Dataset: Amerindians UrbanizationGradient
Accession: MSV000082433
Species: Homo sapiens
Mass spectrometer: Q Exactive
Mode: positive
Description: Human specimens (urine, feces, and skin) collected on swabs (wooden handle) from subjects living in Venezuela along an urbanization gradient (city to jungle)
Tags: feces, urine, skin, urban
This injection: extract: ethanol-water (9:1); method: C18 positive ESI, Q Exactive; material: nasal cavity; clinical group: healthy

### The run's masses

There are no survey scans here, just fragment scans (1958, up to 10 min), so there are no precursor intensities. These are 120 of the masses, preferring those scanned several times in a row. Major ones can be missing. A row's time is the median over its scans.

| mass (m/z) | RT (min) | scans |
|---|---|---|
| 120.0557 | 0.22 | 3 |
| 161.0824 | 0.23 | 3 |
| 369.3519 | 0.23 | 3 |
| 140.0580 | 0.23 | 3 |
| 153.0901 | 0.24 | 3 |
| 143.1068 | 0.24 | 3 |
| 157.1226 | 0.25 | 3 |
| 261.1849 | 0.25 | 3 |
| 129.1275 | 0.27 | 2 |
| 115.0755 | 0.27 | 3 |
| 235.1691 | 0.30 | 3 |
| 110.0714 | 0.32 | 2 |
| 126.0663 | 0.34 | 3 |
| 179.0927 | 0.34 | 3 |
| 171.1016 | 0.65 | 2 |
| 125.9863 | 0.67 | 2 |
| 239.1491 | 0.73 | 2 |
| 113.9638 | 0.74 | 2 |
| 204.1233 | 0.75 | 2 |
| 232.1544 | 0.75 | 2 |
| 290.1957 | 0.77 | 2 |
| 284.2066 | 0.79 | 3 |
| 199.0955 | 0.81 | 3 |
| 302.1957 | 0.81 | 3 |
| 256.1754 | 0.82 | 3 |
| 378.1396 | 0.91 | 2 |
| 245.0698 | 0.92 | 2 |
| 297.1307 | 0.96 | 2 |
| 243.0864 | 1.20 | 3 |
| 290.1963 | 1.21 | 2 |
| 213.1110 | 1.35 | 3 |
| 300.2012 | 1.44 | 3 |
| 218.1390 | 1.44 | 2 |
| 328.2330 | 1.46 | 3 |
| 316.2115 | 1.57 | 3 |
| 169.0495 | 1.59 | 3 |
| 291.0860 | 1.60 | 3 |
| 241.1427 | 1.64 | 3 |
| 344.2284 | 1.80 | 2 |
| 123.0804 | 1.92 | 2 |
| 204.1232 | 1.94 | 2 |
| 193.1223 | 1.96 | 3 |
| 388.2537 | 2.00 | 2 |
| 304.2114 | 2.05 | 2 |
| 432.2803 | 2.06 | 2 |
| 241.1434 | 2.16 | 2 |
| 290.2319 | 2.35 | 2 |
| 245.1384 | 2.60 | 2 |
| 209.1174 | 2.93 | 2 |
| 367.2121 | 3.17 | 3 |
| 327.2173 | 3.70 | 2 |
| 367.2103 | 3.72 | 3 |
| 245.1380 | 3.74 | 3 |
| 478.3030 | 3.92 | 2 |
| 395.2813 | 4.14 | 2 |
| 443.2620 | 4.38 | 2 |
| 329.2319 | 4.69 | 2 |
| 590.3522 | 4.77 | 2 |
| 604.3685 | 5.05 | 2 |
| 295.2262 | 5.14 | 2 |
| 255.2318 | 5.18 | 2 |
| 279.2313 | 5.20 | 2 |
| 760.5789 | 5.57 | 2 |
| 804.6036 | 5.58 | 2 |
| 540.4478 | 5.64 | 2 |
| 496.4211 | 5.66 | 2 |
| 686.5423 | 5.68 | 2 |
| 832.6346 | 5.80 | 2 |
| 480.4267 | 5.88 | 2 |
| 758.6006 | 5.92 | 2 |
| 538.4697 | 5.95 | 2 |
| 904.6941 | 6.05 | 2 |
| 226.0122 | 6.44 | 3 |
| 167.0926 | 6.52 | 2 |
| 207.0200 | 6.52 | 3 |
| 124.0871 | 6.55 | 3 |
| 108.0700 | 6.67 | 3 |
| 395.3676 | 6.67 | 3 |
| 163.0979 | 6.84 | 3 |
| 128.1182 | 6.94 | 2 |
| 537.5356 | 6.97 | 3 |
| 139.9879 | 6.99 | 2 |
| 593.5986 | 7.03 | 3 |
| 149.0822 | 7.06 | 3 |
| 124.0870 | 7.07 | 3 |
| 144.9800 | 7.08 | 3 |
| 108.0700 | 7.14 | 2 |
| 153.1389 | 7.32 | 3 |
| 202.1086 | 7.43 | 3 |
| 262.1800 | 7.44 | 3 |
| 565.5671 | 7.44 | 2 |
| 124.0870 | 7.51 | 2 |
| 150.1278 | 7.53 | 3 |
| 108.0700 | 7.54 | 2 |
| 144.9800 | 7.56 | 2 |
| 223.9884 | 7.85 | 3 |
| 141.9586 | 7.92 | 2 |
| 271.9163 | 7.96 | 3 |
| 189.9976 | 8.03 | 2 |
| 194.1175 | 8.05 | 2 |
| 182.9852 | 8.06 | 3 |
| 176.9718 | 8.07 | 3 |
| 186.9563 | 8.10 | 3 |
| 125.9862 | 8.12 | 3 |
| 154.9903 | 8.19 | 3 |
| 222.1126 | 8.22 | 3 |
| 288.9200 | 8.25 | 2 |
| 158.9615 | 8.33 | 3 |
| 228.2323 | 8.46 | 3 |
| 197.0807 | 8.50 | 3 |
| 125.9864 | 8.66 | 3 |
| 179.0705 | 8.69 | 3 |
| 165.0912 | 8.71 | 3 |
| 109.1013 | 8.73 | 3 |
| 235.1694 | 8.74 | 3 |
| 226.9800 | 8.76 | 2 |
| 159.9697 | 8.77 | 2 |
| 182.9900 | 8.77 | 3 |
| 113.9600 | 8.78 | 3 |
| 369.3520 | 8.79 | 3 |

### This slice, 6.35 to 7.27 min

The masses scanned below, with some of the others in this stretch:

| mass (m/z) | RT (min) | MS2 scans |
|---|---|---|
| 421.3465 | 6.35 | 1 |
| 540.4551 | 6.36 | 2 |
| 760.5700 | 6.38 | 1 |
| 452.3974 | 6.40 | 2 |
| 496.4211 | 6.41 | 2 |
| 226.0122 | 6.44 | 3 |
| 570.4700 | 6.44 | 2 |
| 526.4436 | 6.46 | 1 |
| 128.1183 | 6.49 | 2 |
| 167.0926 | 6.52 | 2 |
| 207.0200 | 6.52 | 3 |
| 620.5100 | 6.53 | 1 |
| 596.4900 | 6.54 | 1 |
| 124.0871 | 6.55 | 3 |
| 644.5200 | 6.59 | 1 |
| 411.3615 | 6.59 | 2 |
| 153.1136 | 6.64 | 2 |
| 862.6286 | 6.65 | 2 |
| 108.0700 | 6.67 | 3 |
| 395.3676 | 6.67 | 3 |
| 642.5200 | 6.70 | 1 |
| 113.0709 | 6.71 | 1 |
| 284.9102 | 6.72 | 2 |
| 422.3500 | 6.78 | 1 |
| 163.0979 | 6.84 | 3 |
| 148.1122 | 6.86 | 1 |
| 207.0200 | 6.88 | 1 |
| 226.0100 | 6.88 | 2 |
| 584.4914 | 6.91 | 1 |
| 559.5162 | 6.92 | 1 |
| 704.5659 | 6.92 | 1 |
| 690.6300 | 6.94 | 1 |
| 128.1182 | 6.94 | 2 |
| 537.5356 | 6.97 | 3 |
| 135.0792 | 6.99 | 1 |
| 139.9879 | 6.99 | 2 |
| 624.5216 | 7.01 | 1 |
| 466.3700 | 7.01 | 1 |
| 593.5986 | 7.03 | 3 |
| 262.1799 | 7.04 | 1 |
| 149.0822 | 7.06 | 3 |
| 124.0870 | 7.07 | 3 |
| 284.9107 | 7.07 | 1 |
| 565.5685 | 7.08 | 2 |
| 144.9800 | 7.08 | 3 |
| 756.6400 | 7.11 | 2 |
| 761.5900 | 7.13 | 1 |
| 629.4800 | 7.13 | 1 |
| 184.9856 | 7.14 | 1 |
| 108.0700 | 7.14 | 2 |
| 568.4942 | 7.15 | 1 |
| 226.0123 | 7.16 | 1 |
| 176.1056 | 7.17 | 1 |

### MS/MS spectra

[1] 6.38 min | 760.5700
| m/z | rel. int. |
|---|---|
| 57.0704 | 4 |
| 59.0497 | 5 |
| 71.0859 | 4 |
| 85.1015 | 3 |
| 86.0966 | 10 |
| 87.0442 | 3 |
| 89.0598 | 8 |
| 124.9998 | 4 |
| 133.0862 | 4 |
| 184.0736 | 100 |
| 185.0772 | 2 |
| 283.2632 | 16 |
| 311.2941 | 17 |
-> By mass alone: 89.0598 C4H9O2+, 86.0966 C5H12N+, 59.0497 C3H7O+.

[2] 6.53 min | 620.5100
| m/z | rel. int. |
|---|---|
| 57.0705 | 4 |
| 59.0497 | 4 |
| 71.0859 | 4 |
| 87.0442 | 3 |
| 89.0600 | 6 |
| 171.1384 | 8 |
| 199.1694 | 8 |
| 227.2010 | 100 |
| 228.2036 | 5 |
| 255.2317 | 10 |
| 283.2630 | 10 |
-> Tentatively CCCCCCCCCCCC(=O)OCCOCCOCCOCCOCCOC(=O)CCCCCCCCCCC or a related isomer (C34H66O8, [M+NH4]+). Likely class: Fatty Acyls.
Assigned peaks:
- 283.2630: C18H35O2+
- 255.2317: C16H31O2+
- 227.2010: C14H27O2+
- 199.1694: C12H23O2+
- 171.1384: C10H19O2+
- 71.0859: C5H11+
- 57.0705: C4H9+

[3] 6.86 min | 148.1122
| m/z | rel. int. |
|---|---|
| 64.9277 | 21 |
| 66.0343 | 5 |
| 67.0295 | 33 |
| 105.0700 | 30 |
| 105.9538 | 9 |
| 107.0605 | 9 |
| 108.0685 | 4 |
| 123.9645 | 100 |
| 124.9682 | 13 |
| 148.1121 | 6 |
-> Ion formula C10H14N+; adduct and structure open. This scan alone may not settle the call. Much of the strong signal is not assigned to this ion.

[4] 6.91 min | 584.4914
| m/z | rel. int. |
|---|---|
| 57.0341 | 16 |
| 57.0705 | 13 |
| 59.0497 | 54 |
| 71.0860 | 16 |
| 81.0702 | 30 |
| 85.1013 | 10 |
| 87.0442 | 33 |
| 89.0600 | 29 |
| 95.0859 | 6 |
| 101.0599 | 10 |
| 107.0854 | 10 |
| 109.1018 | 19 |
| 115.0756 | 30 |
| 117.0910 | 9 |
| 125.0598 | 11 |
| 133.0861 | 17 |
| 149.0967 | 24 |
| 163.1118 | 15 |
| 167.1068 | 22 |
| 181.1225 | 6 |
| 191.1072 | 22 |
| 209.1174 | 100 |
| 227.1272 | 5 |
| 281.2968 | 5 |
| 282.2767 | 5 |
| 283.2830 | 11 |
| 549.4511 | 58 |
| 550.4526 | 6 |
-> By mass alone: 149.0967 C10H13O+, 133.0861 C6H13O3+, 115.0756 C6H11O2+, 109.1018 C8H13+, 107.0854 C8H11+, 101.0599 C5H9O2+, 95.0859 C7H11+, 89.0600 C4H9O2+, 87.0442 C4H7O2+, 85.1013 C6H13+, 81.0702 C6H9+, 71.0860 C5H11+, 59.0497 C3H7O+, 57.0705 C4H9+, 57.0341 C3H5O+.

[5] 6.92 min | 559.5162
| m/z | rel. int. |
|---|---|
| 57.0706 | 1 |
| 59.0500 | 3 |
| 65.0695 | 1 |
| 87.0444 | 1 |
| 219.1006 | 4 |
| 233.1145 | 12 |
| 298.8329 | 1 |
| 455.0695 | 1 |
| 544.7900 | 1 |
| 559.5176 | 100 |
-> Ion formula C34H68N2NaO2+; adduct and structure open. Another ion of the same compound would help confirm this.

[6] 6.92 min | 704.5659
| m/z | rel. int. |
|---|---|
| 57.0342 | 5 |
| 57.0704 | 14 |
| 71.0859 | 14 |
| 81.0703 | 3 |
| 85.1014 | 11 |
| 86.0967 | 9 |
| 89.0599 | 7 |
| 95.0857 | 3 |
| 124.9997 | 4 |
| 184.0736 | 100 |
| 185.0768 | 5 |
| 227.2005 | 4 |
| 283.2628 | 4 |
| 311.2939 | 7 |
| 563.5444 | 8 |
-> By mass alone: 89.0599 C4H9O2+, 86.0967 C5H12N+, 85.1014 C6H13+, 71.0859 C5H11+, 57.0704 C4H9+, 57.0342 C3H5O+.

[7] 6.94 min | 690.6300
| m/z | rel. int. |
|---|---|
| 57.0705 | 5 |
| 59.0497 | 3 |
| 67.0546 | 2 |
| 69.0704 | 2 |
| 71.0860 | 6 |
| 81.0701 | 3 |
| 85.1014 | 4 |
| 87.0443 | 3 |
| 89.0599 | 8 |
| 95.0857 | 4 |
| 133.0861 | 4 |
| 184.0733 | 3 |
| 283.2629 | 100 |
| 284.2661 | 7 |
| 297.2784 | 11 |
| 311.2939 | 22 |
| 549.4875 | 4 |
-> By mass alone: 89.0599 C4H9O2+, 71.0860 C5H11+.

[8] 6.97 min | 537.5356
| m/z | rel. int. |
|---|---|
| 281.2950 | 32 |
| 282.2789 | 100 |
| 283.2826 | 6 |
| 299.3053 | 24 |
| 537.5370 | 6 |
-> Tentatively N-[2-(hexadecanoylamino)ethyl]hexadecanamide, CCCCCCCCCCCCCCCC(=O)NCCNC(=O)CCCCCCCCCCCCCCC or a related isomer (C34H68N2O2, [M+H]+). Likely class: Fatty Acyls.
Assigned peaks:
- 537.5370: precursor
- 299.3053: C18H39N2O+
- 282.2789: C18H36NO+
- 281.2950: C18H37N2+

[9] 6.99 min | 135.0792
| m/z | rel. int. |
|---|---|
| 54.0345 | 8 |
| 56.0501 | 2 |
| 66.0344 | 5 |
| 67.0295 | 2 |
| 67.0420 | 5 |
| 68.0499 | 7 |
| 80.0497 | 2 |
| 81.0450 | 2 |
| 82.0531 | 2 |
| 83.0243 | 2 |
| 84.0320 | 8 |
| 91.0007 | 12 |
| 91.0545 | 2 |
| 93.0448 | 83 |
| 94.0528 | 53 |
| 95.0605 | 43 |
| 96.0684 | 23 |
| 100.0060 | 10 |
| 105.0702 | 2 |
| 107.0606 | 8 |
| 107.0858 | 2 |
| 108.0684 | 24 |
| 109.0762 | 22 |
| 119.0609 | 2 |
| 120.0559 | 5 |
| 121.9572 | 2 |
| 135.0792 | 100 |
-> Losses from the precursor: HCN to 108.0684. By mass alone: 107.0606 C6H7N2+, 95.0605 C5H7N2+, 93.0448 C5H5N2+, 68.0499 C4H6N+, 66.0344 C4H4N+.

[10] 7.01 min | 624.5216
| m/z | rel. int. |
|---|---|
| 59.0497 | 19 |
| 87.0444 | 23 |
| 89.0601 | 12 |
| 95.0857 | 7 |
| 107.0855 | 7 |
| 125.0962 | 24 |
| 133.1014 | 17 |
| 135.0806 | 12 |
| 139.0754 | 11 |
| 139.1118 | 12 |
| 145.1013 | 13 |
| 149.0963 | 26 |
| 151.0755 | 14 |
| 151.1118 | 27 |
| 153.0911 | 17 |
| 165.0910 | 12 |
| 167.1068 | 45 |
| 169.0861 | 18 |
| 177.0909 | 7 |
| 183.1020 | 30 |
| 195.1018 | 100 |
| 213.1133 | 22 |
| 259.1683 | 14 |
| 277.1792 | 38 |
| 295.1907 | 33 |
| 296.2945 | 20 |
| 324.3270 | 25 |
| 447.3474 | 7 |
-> Tentative composition C37H70NO6+.
Assigned peaks:
- 324.3270: C21H42NO+
- 296.2945: C19H38NO+
- 295.1907: C17H27O4+
- 277.1792: C17H25O3+
- 259.1683: C17H23O2+
- 213.1133: C11H17O4+
- 195.1018: C11H15O3+
- 183.1020: C10H15O3+
- 177.0909: C11H13O2+
- 169.0861: C9H13O3+
- 167.1068: C10H15O2+
- 165.0910: C10H13O2+
- 153.0911: C9H13O2+
- 151.1118: C10H15O+
- 151.0755: C9H11O2+
- 149.0963: C10H13O+
- 145.1013: C11H13+
- 139.1118: C9H15O+
- 139.0754: C8H11O2+
- 135.0806: C9H11O+
- 133.1014: C10H13+
- 107.0855: C8H11+
- 95.0857: C7H11+
- 87.0444: C4H7O2+
- 59.0497: C3H7O+

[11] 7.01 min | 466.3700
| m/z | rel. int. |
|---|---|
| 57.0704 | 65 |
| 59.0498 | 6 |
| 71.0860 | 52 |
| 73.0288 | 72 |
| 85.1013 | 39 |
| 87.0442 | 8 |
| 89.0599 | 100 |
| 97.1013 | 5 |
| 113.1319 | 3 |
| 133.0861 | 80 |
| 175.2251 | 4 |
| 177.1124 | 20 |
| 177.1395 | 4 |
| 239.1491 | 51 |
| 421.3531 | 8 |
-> By mass alone: 133.0861 C6H13O3+, 89.0599 C4H9O2+, 87.0442 C4H7O2+, 85.1013 C6H13+, 73.0288 C3H5O2+, 71.0860 C5H11+, 59.0498 C3H7O+, 57.0704 C4H9+.

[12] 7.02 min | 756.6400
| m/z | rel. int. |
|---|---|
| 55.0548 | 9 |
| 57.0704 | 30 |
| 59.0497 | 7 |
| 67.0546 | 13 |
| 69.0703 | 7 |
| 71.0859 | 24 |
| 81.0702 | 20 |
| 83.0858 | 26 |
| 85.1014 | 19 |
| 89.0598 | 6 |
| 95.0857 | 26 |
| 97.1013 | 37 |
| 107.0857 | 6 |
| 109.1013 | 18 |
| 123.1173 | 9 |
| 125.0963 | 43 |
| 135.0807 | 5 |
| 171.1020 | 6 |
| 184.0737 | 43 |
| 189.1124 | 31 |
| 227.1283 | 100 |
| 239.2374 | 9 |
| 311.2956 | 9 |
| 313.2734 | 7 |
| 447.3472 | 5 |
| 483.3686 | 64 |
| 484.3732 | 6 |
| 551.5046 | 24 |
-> By mass alone: 171.1020 C9H15O3+, 123.1173 C9H15+, 109.1013 C8H13+, 107.0857 C8H11+, 97.1013 C7H13+, 95.0857 C7H11+, 89.0598 C4H9O2+, 85.1014 C6H13+, 83.0858 C6H11+, 81.0702 C6H9+, 71.0859 C5H11+, 69.0703 C5H9+, 67.0546 C5H7+, 59.0497 C3H7O+, 57.0704 C4H9+, 55.0548 C4H7+.

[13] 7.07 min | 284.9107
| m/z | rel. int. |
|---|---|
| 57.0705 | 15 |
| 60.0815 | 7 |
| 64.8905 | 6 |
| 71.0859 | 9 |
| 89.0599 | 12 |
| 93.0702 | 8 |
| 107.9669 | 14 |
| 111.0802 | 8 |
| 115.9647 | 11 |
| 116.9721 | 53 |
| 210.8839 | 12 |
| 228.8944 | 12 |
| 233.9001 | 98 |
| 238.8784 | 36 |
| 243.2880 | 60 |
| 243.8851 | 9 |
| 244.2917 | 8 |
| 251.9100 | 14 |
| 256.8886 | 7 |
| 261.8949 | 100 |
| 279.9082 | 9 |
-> Likely inorganic or metal-containing ion.

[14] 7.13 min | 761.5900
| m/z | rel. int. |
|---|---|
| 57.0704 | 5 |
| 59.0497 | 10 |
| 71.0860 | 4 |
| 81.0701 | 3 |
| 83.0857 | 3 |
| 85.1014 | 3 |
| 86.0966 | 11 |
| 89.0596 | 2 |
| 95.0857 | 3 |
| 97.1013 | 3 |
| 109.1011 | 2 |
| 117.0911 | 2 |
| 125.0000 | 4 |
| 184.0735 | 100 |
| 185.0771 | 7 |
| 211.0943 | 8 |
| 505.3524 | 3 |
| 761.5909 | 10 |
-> By mass alone: 86.0966 C5H12N+, 59.0497 C3H7O+, 57.0704 C4H9+.

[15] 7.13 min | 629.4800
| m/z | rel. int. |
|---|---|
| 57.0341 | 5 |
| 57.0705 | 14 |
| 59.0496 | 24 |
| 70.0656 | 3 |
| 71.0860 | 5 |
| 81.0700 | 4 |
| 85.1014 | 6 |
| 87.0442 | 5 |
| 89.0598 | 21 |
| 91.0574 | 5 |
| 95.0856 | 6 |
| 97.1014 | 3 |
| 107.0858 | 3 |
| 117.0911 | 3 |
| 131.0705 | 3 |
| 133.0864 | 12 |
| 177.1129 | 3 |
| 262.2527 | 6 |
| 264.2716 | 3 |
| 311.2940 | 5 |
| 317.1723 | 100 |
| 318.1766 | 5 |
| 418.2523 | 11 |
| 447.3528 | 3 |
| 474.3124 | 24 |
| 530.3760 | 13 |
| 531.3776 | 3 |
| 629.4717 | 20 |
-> By mass alone: 133.0864 C6H13O3+, 95.0856 C7H11+, 89.0598 C4H9O2+, 87.0442 C4H7O2+, 85.1014 C6H13+, 71.0860 C5H11+, 59.0496 C3H7O+, 57.0705 C4H9+, 57.0341 C3H5O+.

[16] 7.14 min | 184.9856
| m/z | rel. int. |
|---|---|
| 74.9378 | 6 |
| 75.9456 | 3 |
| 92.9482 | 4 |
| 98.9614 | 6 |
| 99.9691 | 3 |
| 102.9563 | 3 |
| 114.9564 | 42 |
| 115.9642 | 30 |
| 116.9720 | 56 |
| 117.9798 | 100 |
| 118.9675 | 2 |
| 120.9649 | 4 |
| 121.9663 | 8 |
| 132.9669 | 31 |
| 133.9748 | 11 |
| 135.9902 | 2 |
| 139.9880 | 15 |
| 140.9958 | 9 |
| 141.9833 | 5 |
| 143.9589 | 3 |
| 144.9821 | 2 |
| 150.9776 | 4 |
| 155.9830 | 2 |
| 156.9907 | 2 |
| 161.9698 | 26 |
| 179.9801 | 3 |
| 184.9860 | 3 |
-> Likely inorganic or metal-containing ion.

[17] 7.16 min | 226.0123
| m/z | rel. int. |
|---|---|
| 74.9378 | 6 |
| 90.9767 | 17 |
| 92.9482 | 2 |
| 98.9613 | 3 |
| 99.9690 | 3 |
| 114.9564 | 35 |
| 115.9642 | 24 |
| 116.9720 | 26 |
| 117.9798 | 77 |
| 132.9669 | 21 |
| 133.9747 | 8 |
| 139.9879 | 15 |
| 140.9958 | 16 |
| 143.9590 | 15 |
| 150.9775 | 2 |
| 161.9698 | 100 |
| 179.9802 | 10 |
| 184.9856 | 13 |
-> Likely inorganic or metal-containing ion.

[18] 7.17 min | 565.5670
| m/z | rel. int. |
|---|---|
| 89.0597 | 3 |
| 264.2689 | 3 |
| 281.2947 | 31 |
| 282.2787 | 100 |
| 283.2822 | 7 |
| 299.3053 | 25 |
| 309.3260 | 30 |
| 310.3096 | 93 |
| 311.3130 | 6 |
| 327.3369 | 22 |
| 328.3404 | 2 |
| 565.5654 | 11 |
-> Likely N-[2-(hexadecanoylamino)ethyl]octadecanamide, CCCCCCCCCCCCCCCCCC(=O)NCCNC(=O)CCCCCCCCCCCCCCC or a close isomer (C36H72N2O2, [M+H]+).
Assigned peaks:
- 565.5654: precursor
- 327.3369: C20H43N2O+
- 310.3096: C20H40NO+
- 309.3260: C20H41N2+
- 299.3053: C18H39N2O+
- 282.2787: C18H36NO+
- 281.2947: C18H37N2+

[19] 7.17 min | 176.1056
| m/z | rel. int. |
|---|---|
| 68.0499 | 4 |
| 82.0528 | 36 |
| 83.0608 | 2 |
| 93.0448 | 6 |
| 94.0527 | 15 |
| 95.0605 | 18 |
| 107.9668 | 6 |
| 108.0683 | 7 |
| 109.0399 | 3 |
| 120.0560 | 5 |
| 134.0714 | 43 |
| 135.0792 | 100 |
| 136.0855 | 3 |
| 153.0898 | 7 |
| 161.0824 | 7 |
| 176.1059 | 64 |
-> By mass alone: 134.0714 C7H8N3+.

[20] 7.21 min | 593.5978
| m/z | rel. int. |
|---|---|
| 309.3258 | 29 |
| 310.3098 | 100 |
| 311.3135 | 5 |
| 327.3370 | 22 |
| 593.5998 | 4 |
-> Likely CCCCCCCCCCCCCCCCCC(=O)NCCNC(=O)CCCCCCCCCCCCCCCCC or a close isomer (C38H76N2O2, [M+H]+). Likely class: Fatty Acyls.
Assigned peaks:
- 593.5998: precursor
- 327.3370: C20H43N2O+
- 310.3098: C20H40NO+
- 309.3258: C20H41N2+

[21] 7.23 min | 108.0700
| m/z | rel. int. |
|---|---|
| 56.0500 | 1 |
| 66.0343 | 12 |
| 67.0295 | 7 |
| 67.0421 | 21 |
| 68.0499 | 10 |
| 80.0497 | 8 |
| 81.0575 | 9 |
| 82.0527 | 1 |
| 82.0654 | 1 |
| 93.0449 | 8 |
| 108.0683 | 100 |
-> By mass alone: 93.0449 C5H5N2+, 80.0497 C5H6N+, 68.0499 C4H6N+, 67.0295 C3H3N2+, 66.0343 C4H4N+.

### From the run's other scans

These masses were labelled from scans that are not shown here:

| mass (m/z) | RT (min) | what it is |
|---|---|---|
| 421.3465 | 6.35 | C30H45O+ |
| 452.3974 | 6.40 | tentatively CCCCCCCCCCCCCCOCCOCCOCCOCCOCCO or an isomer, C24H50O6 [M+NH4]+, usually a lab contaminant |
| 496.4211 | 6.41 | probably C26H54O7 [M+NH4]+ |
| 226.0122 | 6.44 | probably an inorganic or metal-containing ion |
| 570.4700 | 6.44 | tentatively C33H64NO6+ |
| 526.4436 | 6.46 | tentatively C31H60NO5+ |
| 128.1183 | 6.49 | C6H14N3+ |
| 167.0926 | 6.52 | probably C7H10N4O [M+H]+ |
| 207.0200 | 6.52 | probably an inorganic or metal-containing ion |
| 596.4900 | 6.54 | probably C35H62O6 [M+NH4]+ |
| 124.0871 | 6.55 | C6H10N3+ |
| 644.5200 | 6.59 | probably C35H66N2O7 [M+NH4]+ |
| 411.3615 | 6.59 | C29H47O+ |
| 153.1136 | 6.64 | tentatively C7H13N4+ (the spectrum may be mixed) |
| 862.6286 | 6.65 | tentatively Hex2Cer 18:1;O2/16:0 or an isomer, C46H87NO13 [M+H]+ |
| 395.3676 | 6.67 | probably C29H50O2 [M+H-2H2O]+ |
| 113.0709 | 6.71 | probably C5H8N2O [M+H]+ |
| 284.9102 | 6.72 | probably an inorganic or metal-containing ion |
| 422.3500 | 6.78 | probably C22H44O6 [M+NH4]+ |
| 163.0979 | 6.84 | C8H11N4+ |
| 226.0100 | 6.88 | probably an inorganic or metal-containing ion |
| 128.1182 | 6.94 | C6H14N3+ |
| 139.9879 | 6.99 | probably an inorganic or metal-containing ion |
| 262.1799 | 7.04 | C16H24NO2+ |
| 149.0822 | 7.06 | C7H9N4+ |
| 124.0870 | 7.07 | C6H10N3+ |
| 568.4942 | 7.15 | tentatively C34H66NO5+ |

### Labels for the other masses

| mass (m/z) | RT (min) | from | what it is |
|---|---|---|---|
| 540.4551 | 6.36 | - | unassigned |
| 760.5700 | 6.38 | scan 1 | unassigned |
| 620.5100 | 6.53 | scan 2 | tentatively CCCCCCCCCCCC(=O)OCCOCCOCCOCCOCCOC(=O)CCCCCCCCCCC or an isomer, C34H66O8 [M+NH4]+, usually a lab contaminant |
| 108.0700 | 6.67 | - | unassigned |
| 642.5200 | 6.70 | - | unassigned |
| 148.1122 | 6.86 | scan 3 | probably C10H14N+ (the spectrum may be mixed) |
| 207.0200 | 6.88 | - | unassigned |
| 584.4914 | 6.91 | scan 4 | unassigned |
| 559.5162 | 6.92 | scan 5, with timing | probably [M+Na]+ of the molecule that gives 537.5356 (tentatively N-[2-(hexadecanoylamino)ethyl]hexadecanamide or an isomer), usually a lab contaminant |
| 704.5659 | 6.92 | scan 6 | unassigned |
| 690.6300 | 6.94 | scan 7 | unassigned |
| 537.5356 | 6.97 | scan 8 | tentatively N-[2-(hexadecanoylamino)ethyl]hexadecanamide or an isomer, C34H68N2O2 [M+H]+, usually a lab contaminant |
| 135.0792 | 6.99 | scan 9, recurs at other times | unassigned (perhaps background, or a peak's tail) |
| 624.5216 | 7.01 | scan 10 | tentatively C37H70NO6+ |
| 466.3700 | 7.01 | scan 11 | unassigned |
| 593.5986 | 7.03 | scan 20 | likely CCCCCCCCCCCCCCCCCC(=O)NCCNC(=O)CCCCCCCCCCCCCCCCC or an isomer, C38H76N2O2 [M+H]+, usually a lab contaminant |
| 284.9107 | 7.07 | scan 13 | probably an inorganic or metal-containing ion |
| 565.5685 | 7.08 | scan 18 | likely N-[2-(hexadecanoylamino)ethyl]octadecanamide or an isomer, C36H72N2O2 [M+H]+, usually a lab contaminant |
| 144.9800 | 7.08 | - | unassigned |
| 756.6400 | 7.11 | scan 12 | unassigned |
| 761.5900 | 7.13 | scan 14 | unassigned |
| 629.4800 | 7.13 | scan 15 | unassigned |
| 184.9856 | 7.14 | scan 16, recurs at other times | probably an inorganic or metal-containing ion (perhaps background, or a peak's tail) |
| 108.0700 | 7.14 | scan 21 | unassigned |
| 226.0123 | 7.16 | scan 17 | probably an inorganic or metal-containing ion |
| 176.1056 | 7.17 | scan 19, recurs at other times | unassigned (perhaps background, or a peak's tail) |

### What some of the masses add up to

- At 6.97 min, 2 masses probably come from one molecule, tentatively N-[2-(hexadecanoylamino)ethyl]hexadecanamide or an isomer (C34H68N2O2), usually a lab contaminant: 537.5356 [M+H]+ and 559.5162 [M+Na]+.